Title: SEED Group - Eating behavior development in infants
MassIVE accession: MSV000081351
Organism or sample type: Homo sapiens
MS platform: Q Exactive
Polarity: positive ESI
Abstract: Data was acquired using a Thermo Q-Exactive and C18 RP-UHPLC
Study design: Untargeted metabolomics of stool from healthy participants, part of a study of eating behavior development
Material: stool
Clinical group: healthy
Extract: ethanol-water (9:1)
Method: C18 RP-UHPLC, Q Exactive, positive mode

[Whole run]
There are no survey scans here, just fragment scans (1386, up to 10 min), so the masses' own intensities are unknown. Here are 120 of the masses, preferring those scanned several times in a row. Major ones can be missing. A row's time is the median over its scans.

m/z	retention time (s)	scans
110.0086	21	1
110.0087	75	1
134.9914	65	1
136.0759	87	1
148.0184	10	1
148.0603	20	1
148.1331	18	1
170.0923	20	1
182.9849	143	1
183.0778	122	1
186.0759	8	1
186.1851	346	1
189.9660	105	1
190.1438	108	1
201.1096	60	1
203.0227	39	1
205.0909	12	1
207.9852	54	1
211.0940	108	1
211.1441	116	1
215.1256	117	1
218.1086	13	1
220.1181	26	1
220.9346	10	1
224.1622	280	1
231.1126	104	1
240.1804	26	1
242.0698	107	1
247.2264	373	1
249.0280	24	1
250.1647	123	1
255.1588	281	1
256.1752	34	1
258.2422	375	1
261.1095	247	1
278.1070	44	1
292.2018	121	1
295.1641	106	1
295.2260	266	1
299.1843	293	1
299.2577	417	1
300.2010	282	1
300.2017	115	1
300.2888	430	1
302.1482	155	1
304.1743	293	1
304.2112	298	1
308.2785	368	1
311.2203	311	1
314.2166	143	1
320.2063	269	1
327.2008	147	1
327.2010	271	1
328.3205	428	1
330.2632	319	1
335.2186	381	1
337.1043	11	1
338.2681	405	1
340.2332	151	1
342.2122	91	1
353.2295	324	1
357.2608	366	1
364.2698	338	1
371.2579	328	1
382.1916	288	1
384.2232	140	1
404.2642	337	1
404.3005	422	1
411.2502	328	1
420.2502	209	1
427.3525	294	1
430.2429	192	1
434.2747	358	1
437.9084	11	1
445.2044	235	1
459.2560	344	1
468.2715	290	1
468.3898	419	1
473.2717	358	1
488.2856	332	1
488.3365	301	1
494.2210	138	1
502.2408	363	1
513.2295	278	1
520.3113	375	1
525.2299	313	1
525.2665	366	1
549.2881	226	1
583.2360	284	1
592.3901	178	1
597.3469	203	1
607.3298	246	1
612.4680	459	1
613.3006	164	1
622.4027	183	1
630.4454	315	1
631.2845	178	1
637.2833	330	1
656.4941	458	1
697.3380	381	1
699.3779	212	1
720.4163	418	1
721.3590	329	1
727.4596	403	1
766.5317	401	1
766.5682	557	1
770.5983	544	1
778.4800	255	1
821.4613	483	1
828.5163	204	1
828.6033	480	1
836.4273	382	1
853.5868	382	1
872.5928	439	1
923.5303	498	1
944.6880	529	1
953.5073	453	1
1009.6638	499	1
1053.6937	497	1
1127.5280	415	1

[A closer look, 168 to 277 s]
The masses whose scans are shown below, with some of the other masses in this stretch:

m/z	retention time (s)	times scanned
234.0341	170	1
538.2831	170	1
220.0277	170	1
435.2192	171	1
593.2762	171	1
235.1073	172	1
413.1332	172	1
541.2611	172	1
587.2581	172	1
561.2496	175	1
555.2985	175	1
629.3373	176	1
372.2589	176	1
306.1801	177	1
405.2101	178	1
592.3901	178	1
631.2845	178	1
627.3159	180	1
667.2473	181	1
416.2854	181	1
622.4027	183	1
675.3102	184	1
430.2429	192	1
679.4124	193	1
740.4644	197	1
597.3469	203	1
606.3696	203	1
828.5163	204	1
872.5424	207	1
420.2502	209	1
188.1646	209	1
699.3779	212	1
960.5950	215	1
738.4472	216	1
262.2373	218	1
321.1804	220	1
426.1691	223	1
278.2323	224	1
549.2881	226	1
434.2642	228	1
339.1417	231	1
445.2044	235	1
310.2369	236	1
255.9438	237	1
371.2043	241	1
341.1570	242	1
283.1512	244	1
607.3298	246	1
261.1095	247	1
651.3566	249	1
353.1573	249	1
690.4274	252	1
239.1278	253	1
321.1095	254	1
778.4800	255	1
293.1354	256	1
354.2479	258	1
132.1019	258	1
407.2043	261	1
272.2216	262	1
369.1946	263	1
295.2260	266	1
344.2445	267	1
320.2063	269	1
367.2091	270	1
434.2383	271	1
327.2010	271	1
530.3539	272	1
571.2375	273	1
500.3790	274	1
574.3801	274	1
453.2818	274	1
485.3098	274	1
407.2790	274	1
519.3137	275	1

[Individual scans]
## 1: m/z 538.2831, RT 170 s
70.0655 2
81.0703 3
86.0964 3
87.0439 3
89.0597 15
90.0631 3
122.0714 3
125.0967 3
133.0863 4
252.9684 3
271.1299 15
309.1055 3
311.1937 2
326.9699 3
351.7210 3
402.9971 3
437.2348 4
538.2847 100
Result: Best ion formula, uncertain: C22H45NNaO12+. Another ion of the same compound would help confirm this.
Peak formulas, by exact mass:
  538.2847: C22H45NNaO12+ precursor
  437.2348: C18H38NaO10+
  125.0967: C8H13O+
  89.0597: C4H9O2+
  87.0439: C4H7O2+
  86.0964: C5H12N+
  81.0703: C6H9+
  70.0655: C4H8N+

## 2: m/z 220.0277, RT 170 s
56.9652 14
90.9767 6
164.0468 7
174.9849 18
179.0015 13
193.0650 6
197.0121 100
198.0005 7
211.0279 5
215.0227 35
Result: Reads as metal adduct ion.

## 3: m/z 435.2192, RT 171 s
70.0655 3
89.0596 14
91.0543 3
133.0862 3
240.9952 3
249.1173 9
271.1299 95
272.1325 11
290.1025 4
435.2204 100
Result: Likely formula C18H36O10 ([M+Na]+, ion C18H36NaO10+). Another ion of the same compound would help confirm this.
Peak formulas, by exact mass:
  435.2204: C18H36NaO10+ precursor
  89.0596: C4H9O2+

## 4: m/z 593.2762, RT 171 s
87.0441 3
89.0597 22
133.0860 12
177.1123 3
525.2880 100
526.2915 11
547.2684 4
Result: Fragments with one fitting formula: 89.0597 C4H9O2+. Often a marker: 89.0597 (polyethylene glycol unit); isomers are possible. Candidate ion formulas, none certain: C29H46NaO9S+, score 0.28. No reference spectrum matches.

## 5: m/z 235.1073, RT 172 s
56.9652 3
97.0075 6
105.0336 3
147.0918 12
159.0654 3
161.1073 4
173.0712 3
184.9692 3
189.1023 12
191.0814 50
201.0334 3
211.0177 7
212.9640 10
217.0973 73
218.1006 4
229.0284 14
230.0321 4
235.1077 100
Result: Likely formula C12H14N2O3 ([M+H]+, ion C12H15N2O3+).
Ranked candidates for C12H14N2O3 [M+H]+:
  4-(2-hydroxyethyl)-6,7-dimethyl-1H-quinoxaline-2,3-dione, Cc1cc2[nH]c(=O)c(=O)n(CCO)c2cc1C: 0.32
  other: 0.68
Peak formulas, by exact mass:
  235.1077: C12H15N2O3+ precursor
  217.0973: C12H13N2O2+ loss of H2O
  191.0814: C10H11N2O2+ loss of C2H4O
  189.1023: C11H13N2O+ loss of CH2O2
  173.0712: C10H9N2O+ loss of C2H6O2
  161.1073: C10H13N2+ loss of C2H2O3
  147.0918: C9H11N2+ loss of C3H4O3
  105.0336: C7H5O+

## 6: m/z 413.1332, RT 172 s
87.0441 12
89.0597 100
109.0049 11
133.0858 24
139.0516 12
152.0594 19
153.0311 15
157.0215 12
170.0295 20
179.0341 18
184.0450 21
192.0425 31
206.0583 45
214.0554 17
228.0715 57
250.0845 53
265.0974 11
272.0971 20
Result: Formula C19H22F2N2O4S ([M+H]+), rings plus double bonds: 9. No structure assigned.
Peak formulas, by exact mass:
  214.0554: C6H13FNO4S+
  184.0450: C8H6F2N2O+•
  170.0295: C7H4F2N2O+•
  157.0215: C6H3F2N2O+
  153.0311: C3H6FN2O4+
  139.0516: C3H8FN2O3+
  87.0441: C4H7O2+

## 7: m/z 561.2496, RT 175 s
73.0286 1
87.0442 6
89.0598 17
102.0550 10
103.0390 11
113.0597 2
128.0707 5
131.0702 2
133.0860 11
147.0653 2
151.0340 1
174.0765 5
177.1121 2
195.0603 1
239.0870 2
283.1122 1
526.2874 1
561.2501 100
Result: Candidate ion formulas, none certain: C21H41N2O15+, score 0.64. If C21H41N2O15+: fragments: 239.0870 C7H15N2O7+, 195.0603 C5H11N2O6+, 177.1121 C8H17O4+, 174.0765 C7H12NO4+, 151.0340 C3H7N2O5+, 147.0653 C6H11O4+, 131.0702 C6H11O3+, 128.0707 C6H10NO2+, 113.0597 C6H9O2+, 103.0390 C4H7O3+, 102.0550 C4H8NO2+, 89.0598 C4H9O2+, 87.0442 C4H7O2+, 73.0286 C3H5O2+. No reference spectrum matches.

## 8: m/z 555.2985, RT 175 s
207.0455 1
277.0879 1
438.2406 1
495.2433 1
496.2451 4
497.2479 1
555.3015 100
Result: Best ion formula, uncertain: C23H48NaO13+. Another ion of the same compound would help confirm this.

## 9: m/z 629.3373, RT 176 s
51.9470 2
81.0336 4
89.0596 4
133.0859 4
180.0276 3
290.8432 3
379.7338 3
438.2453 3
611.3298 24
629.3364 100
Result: Losses from the precursor: H2O to 611.3298. Candidate ion formulas, none certain: C28H53O15+, score 0.89. The first would be C28H52O15 as [M+H]+. If C28H53O15+: fragments: 611.3298 C28H51O14+, 89.0596 C4H9O2+, 81.0336 C5H5O+. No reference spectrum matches.

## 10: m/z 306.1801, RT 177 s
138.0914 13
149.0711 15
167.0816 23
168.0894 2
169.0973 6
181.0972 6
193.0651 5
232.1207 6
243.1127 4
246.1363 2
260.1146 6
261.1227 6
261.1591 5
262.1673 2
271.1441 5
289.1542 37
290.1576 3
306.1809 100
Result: Best ion formula, uncertain: C16H24N3O3+.
Peak formulas, by exact mass:
  306.1809: C16H24N3O3+ precursor
  289.1542: C16H21N2O3+ loss of NH3
  271.1441: C16H19N2O2+ loss of H2O + NH3
  261.1591: C15H21N2O2+ loss of CH3NO
  261.1227: C14H17N2O3+ loss of C2H7N
  260.1146: C14H16N2O3+•
  243.1127: C14H15N2O2+
  232.1207: C13H16N2O2+•
  181.0972: C9H13N2O2+
  169.0973: C8H13N2O2+
  167.0816: C8H11N2O2+
  149.0711: C8H9N2O+
  138.0914: C8H12NO+

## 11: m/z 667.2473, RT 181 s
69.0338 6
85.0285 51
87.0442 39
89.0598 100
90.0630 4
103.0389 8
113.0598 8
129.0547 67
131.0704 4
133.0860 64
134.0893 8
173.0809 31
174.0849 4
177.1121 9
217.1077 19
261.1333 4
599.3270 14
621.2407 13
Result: Losses from the precursor: CH2O2 to 621.2407. Fragments with one fitting formula: 129.0547 C6H9O3+, 113.0598 C6H9O2+, 103.0389 C4H7O3+, 89.0598 C4H9O2+, 87.0442 C4H7O2+, 85.0285 C4H5O2+, 69.0338 C4H5O+. Often a marker: 89.0598 (polyethylene glycol unit); isomers are possible. Candidate ion formulas, none certain: C28H43O18+, score 0.30. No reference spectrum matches.

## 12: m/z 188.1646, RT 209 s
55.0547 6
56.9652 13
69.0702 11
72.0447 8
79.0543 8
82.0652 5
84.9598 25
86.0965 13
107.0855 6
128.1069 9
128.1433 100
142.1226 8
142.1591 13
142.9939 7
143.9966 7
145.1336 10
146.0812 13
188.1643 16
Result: Likely formula C10H21NO2 ([M+H]+, ion C10H22NO2+). Likely class: Carboxylic acids and derivatives.
Peak formulas, by exact mass:
  188.1643: C10H22NO2+ precursor
  142.1591: C9H20N+ loss of CH2O2
  142.1226: C8H16NO+ loss of C2H6O
  128.1433: C8H18N+ loss of C2H4O2
  128.1069: C7H14NO+ loss of C3H8O
  107.0855: C8H11+
  86.0965: C5H12N+
  82.0652: C5H8N+
  79.0543: C6H7+
  72.0447: C3H6NO+
  69.0702: C5H9+
  55.0547: C4H7+

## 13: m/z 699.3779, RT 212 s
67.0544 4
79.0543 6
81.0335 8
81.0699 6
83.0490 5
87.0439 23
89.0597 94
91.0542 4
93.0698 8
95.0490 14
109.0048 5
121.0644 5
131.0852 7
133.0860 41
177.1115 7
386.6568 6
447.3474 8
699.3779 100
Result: Likely formula C30H60O16 ([M+Na]+, ion C30H60NaO16+). Likely class: Organooxygen compounds. Another ion of the same compound would help confirm this.
Peak formulas, by exact mass:
  699.3779: C30H60NaO16+ precursor
  447.3474: C28H47O4+
  177.1115: C8H17O4+
  131.0852: C10H11+
  121.0644: C8H9O+
  95.0490: C6H7O+
  93.0698: C7H9+
  91.0542: C7H7+
  89.0597: C4H9O2+
  87.0439: C4H7O2+
  83.0490: C5H7O+
  81.0699: C6H9+
  81.0335: C5H5O+
  79.0543: C6H7+
  67.0544: C5H7+

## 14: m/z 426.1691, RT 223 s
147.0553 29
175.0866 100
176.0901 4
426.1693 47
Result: Best structure, with high confidence: Domperidone, Oc1nc2ccccc2n1CCCN1CCC(n2c(O)nc3cc(Cl)ccc32)CC1 (C22H24ClN5O2, [M+H]+). Likely class: Benzimidazoles.
Ranked candidates for C22H24ClN5O2 [M+H]+:
  Domperidone, Oc1nc2ccccc2n1CCCN1CCC(n2c(O)nc3cc(Cl)ccc32)CC1: 0.90
  other: 0.10
Peak formulas, by exact mass:
  426.1693: C22H25ClN5O2+ precursor
  175.0866: C10H11N2O+
  147.0553: C8H7N2O+

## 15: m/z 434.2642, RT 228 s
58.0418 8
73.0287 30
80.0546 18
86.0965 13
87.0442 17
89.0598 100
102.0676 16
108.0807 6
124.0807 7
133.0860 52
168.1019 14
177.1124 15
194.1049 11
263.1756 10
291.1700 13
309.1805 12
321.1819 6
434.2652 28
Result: Composition C23H36N3O5+; not identified further. This scan alone may not settle the call.
Peak formulas, by exact mass:
  434.2652: C23H36N3O5+ precursor
  321.1819: C17H25N2O4+
  309.1805: C16H25N2O4+
  291.1700: C16H23N2O3+
  263.1756: C15H23N2O2+
  194.1049: C10H14N2O2+•
  168.1019: C9H14NO2+
  108.0807: C7H10N+
  87.0442: C4H7O2+
  86.0965: C5H12N+
  73.0287: C3H5O2+

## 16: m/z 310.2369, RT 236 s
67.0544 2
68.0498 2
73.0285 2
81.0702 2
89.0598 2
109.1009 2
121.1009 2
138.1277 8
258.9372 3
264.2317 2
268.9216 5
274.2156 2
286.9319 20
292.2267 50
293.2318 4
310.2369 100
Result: Composition C18H32NO3+; not identified further.
Peak formulas, by exact mass:
  310.2369: C18H32NO3+ precursor
  292.2267: C18H30NO2+ loss of H2O
  138.1277: C9H16N+
  109.1009: C8H13+
  81.0702: C6H9+
  67.0544: C5H7+

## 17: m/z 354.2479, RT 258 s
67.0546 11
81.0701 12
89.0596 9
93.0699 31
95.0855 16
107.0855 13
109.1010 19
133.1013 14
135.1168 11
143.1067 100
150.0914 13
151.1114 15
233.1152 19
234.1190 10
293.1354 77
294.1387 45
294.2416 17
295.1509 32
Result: Likely formula C16H32O7 ([M+NH4]+, ion C16H36NO7+).
Peak formulas, by exact mass:
  151.1114: C10H15O+
  150.0914: C9H12NO+
  143.1067: C8H15O2+
  135.1168: C10H15+
  109.1010: C8H13+
  107.0855: C8H11+
  95.0855: C7H11+
  93.0699: C7H9+
  89.0596: C4H9O2+
  81.0701: C6H9+
  67.0546: C5H7+

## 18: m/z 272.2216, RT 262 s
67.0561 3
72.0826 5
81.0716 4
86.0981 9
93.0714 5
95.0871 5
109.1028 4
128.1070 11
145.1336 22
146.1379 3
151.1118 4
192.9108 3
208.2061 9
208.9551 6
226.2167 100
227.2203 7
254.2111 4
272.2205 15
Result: Likely formula C15H29NO3 ([M+H]+, ion C15H30NO3+).
Peak formulas, by exact mass:
  272.2205: C15H30NO3+ precursor
  254.2111: C15H28NO2+ loss of H2O
  226.2167: C14H28NO+ loss of CH2O2
  208.2061: C14H26N+ loss of CH2O2 + H2O
  128.1070: C7H14NO+

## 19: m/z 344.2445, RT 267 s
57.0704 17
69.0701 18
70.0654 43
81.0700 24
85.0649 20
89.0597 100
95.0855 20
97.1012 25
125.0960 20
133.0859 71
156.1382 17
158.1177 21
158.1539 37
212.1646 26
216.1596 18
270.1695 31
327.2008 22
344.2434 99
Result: Fragments with one fitting formula: 158.1177 C8H16NO2+, 97.1012 C7H13+, 95.0855 C7H11+, 89.0597 C4H9O2+, 85.0649 C5H9O+, 81.0700 C6H9+, 70.0654 C4H8N+, 69.0701 C5H9+, 57.0704 C4H9+. Often a marker: 89.0597 (polyethylene glycol unit), 70.0654 (proline immonium); isomers are possible. Candidate ion formulas, none certain: C18H34NO5+, score 0.39. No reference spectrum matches.

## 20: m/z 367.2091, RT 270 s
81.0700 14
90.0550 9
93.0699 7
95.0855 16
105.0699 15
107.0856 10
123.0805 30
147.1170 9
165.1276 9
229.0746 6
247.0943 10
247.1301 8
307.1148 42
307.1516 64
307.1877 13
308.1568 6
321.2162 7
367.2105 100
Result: Likely formula C18H32O6 ([M+Na]+, ion C18H32NaO6+). This scan alone may not settle the call.
Peak formulas, by exact mass:
  367.2105: C18H32NaO6+ precursor
  307.1877: C16H28NaO4+ loss of C2H4O2
  307.1516: C15H24NaO5+ loss of C3H8O
  247.1301: C13H20NaO3+
  165.1276: C11H17O+
  147.1170: C11H15+
  123.0805: C8H11O+
  107.0856: C8H11+
  105.0699: C8H9+
  95.0855: C7H11+
  93.0699: C7H9+
  81.0700: C6H9+

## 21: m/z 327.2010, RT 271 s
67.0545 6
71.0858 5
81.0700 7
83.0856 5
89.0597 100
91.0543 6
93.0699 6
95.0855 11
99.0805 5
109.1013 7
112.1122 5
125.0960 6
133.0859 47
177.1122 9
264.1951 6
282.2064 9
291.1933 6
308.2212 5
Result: Tentatively heptaethylene glycol, OCCOCCOCCOCCOCCOCCOCCO (C14H30O8, [M+H]+).
Ranked candidates for C14H30O8 [M+H]+:
  heptaethylene glycol, OCCOCCOCCOCCOCCOCCOCCO: 0.68
  other: 0.32
Peak formulas, by exact mass:
  177.1122: C8H17O4+
  125.0960: C8H13O+
  109.1013: C8H13+
  99.0805: C6H11O+
  95.0855: C7H11+
  93.0699: C7H9+
  91.0543: C7H7+
  89.0597: C4H9O2+
  83.0856: C6H11+
  81.0700: C6H9+
  71.0858: C5H11+
  67.0545: C5H7+

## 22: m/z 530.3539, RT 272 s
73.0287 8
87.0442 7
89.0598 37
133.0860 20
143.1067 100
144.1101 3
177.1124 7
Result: Tentatively CCCCCC(=O)OCCOCCOCCOCCOCCOCCOCCOCCOCCO (C24H48O11, [M+NH4]+).
Ranked candidates for C24H48O11 [M+NH4]+:
  CCCCCC(=O)OCCOCCOCCOCCOCCOCCOCCOCCOCCO: 0.65
  other: 0.35
Peak formulas, by exact mass:
  177.1124: C8H17O4+
  143.1067: C8H15O2+
  89.0598: C4H9O2+
  87.0442: C4H7O2+
  73.0287: C3H5O2+

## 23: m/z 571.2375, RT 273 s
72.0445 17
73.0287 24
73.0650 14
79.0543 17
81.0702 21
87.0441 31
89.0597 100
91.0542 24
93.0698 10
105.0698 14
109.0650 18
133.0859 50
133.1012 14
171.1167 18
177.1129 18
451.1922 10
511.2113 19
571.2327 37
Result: Fragments with one fitting formula: 171.1167 C13H15+, 109.0650 C7H9O+, 105.0698 C8H9+, 93.0698 C7H9+, 91.0542 C7H7+, 89.0597 C4H9O2+, 87.0441 C4H7O2+, 81.0702 C6H9+, 79.0543 C6H7+, 73.0650 C4H9O+, 73.0287 C3H5O2+, 72.0445 C3H6NO+. Often a marker: 91.0542 (benzyl or tropylium), 89.0597 (polyethylene glycol unit); isomers are possible. No formula scored well. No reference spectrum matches.

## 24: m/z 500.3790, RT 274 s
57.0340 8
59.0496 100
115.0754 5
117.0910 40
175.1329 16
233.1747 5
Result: Likely PPG (8), CC(O)COC(C)COC(C)COC(C)COC(C)COC(C)COC(C)COC(C)CO (C24H50O9, [M+NH4]+).
Ranked candidates for C24H50O9 [M+NH4]+:
  PPG (8), CC(O)COC(C)COC(C)COC(C)COC(C)COC(C)COC(C)COC(C)CO: 0.72
  CC(O)COC(C)COC(C)COC(C)COCC(C)OCC(C)OCC(C)OCC(C)O: 0.06
  other: 0.22
Peak formulas, by exact mass:
  233.1747: C12H25O4+
  175.1329: C9H19O3+
  117.0910: C6H13O2+
  115.0754: C6H11O2+
  59.0496: C3H7O+
  57.0340: C3H5O+

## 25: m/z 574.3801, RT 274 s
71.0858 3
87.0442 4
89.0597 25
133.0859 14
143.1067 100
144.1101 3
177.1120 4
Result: Likely CCCCCC(=O)OCCOCCOCCOCCOCCOCCOCCOCCOCCOCCO (C26H52O12, [M+NH4]+). Likely class: Fatty Acyls.
Ranked candidates for C26H52O12 [M+NH4]+:
  CCCCCC(=O)OCCOCCOCCOCCOCCOCCOCCOCCOCCOCCO: 0.73
  other: 0.27
Peak formulas, by exact mass:
  143.1067: C8H15O2+
  89.0597: C4H9O2+
  87.0442: C4H7O2+

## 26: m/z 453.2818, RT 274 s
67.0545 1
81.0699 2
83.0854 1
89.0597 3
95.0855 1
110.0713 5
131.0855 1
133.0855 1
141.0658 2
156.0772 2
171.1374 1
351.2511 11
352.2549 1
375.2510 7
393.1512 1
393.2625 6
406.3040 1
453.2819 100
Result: Likely formula C23H42O7 ([M+Na]+, ion C23H42NaO7+).
Peak formulas, by exact mass:
  453.2819: C23H42NaO7+ precursor
  375.2510: C21H36NaO4+ loss of C2H6O3
  351.2511: C19H36NaO4+
  171.1374: C10H19O2+
  131.0855: C10H11+
  95.0855: C7H11+
  89.0597: C4H9O2+
  83.0854: C6H11+
  81.0699: C6H9+
  67.0545: C5H7+

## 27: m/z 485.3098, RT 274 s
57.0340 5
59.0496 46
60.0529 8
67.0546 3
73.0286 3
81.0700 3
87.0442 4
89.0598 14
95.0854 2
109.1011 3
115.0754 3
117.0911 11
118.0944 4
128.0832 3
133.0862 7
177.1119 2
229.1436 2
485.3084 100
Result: Best ion formula, uncertain: C26H45O8+. This spectrum alone may not be enough to confirm it.
Peak formulas, by exact mass:
  485.3084: C26H45O8+ precursor
  229.1436: C12H21O4+
  177.1119: C8H17O4+
  117.0911: C6H13O2+
  115.0754: C6H11O2+
  109.1011: C8H13+
  95.0854: C7H11+
  89.0598: C4H9O2+
  87.0442: C4H7O2+
  81.0700: C6H9+
  73.0286: C3H5O2+
  67.0546: C5H7+
  59.0496: C3H7O+
  57.0340: C3H5O+

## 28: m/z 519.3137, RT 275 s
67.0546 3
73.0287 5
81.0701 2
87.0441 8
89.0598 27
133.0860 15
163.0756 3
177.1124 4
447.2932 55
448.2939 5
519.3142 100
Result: Likely formula C24H48O10 ([M+Na]+, ion C24H48NaO10+).
Ranked candidates for C24H48O10 [M+Na]+:
  CCCCCCCOCCOCCOCCOCCOCCOCCOCCOCCC(=O)O: 0.28
  CCCCCCCCCCCC(=O)OCC(O)COCC(O)COCC(O)COCC(O)CO: 0.05
  CCCCCCC(OCC(O)CO)C(O)C(O)C(CCCCCCCC(=O)O)OCC(O)CO: 0.04
  other: 0.63
Peak formulas, by exact mass:
  519.3142: C24H48NaO10+ precursor
  177.1124: C8H17O4+
  163.0756: C10H11O2+
  89.0598: C4H9O2+
  87.0441: C4H7O2+
  73.0287: C3H5O2+
  67.0546: C5H7+

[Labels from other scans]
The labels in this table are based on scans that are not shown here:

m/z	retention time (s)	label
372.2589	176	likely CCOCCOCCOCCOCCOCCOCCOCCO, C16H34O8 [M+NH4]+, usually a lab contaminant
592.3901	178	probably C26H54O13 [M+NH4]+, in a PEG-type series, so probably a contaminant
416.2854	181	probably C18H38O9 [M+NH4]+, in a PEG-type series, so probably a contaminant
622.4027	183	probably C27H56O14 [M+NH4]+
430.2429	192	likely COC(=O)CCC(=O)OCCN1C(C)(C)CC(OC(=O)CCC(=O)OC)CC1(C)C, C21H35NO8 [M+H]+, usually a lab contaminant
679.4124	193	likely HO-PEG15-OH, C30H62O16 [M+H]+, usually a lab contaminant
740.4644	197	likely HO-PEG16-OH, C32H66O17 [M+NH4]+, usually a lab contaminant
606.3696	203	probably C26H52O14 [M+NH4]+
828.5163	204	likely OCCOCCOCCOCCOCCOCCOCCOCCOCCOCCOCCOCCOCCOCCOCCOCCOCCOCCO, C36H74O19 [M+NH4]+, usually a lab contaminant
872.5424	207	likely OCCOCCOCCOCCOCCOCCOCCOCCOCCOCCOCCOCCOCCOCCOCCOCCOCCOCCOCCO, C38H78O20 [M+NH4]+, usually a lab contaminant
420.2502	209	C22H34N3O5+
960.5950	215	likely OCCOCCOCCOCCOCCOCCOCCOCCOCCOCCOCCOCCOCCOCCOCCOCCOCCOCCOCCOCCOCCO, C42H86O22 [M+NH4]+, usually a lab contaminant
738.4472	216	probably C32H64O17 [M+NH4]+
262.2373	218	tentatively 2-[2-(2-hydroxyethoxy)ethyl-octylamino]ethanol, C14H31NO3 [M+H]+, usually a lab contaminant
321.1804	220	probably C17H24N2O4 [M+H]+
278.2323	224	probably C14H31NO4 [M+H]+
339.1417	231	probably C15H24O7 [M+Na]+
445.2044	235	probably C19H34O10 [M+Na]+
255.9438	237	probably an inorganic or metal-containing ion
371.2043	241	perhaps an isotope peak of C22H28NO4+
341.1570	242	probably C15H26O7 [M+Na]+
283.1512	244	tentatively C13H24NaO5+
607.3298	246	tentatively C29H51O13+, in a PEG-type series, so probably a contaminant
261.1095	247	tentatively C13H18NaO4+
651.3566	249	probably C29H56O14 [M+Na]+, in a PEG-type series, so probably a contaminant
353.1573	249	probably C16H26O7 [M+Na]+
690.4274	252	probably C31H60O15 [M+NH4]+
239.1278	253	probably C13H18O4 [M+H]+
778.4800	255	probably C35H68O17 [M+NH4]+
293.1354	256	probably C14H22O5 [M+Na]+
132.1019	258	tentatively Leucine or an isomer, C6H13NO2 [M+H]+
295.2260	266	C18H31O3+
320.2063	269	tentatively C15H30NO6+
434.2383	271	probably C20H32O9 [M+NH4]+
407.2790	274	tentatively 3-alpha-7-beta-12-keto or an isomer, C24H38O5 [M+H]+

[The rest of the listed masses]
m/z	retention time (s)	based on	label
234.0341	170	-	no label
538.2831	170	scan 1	tentatively C22H45NNaO12+
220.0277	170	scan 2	probably a metal adduct ion
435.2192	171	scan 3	probably C18H36O10 [M+Na]+
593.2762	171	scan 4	no label
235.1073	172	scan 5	probably C12H14N2O3 [M+H]+
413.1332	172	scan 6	probably C19H22F2N2O4S [M+H]+
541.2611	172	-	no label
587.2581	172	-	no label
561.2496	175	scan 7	no label
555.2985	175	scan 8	tentatively C23H48NaO13+
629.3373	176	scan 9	no label
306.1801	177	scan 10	tentatively C16H24N3O3+
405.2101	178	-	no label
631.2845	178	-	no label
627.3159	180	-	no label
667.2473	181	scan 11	no label
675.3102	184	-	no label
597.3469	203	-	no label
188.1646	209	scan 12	probably C10H21NO2 [M+H]+
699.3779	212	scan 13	probably C30H60O16 [M+Na]+
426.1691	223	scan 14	Domperidone, C22H24ClN5O2 [M+H]+
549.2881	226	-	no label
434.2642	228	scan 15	probably C23H36N3O5+
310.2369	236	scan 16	C18H32NO3+
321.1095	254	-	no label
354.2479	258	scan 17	probably C16H32O7 [M+NH4]+
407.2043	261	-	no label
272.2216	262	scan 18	probably C15H29NO3 [M+H]+
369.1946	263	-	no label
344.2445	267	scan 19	no label
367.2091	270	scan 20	probably C18H32O6 [M+Na]+
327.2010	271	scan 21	tentatively heptaethylene glycol, C14H30O8 [M+H]+, usually a lab contaminant
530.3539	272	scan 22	tentatively CCCCCC(=O)OCCOCCOCCOCCOCCOCCOCCOCCOCCO, C24H48O11 [M+NH4]+, usually a lab contaminant
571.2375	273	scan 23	no label
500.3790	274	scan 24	likely PPG (8), C24H50O9 [M+NH4]+, usually a lab contaminant
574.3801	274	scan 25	likely CCCCCC(=O)OCCOCCOCCOCCOCCOCCOCCOCCOCCOCCO, C26H52O12 [M+NH4]+, usually a lab contaminant
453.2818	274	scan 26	probably C23H42O7 [M+Na]+
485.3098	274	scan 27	tentatively C26H45O8+
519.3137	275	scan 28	probably C24H48O10 [M+Na]+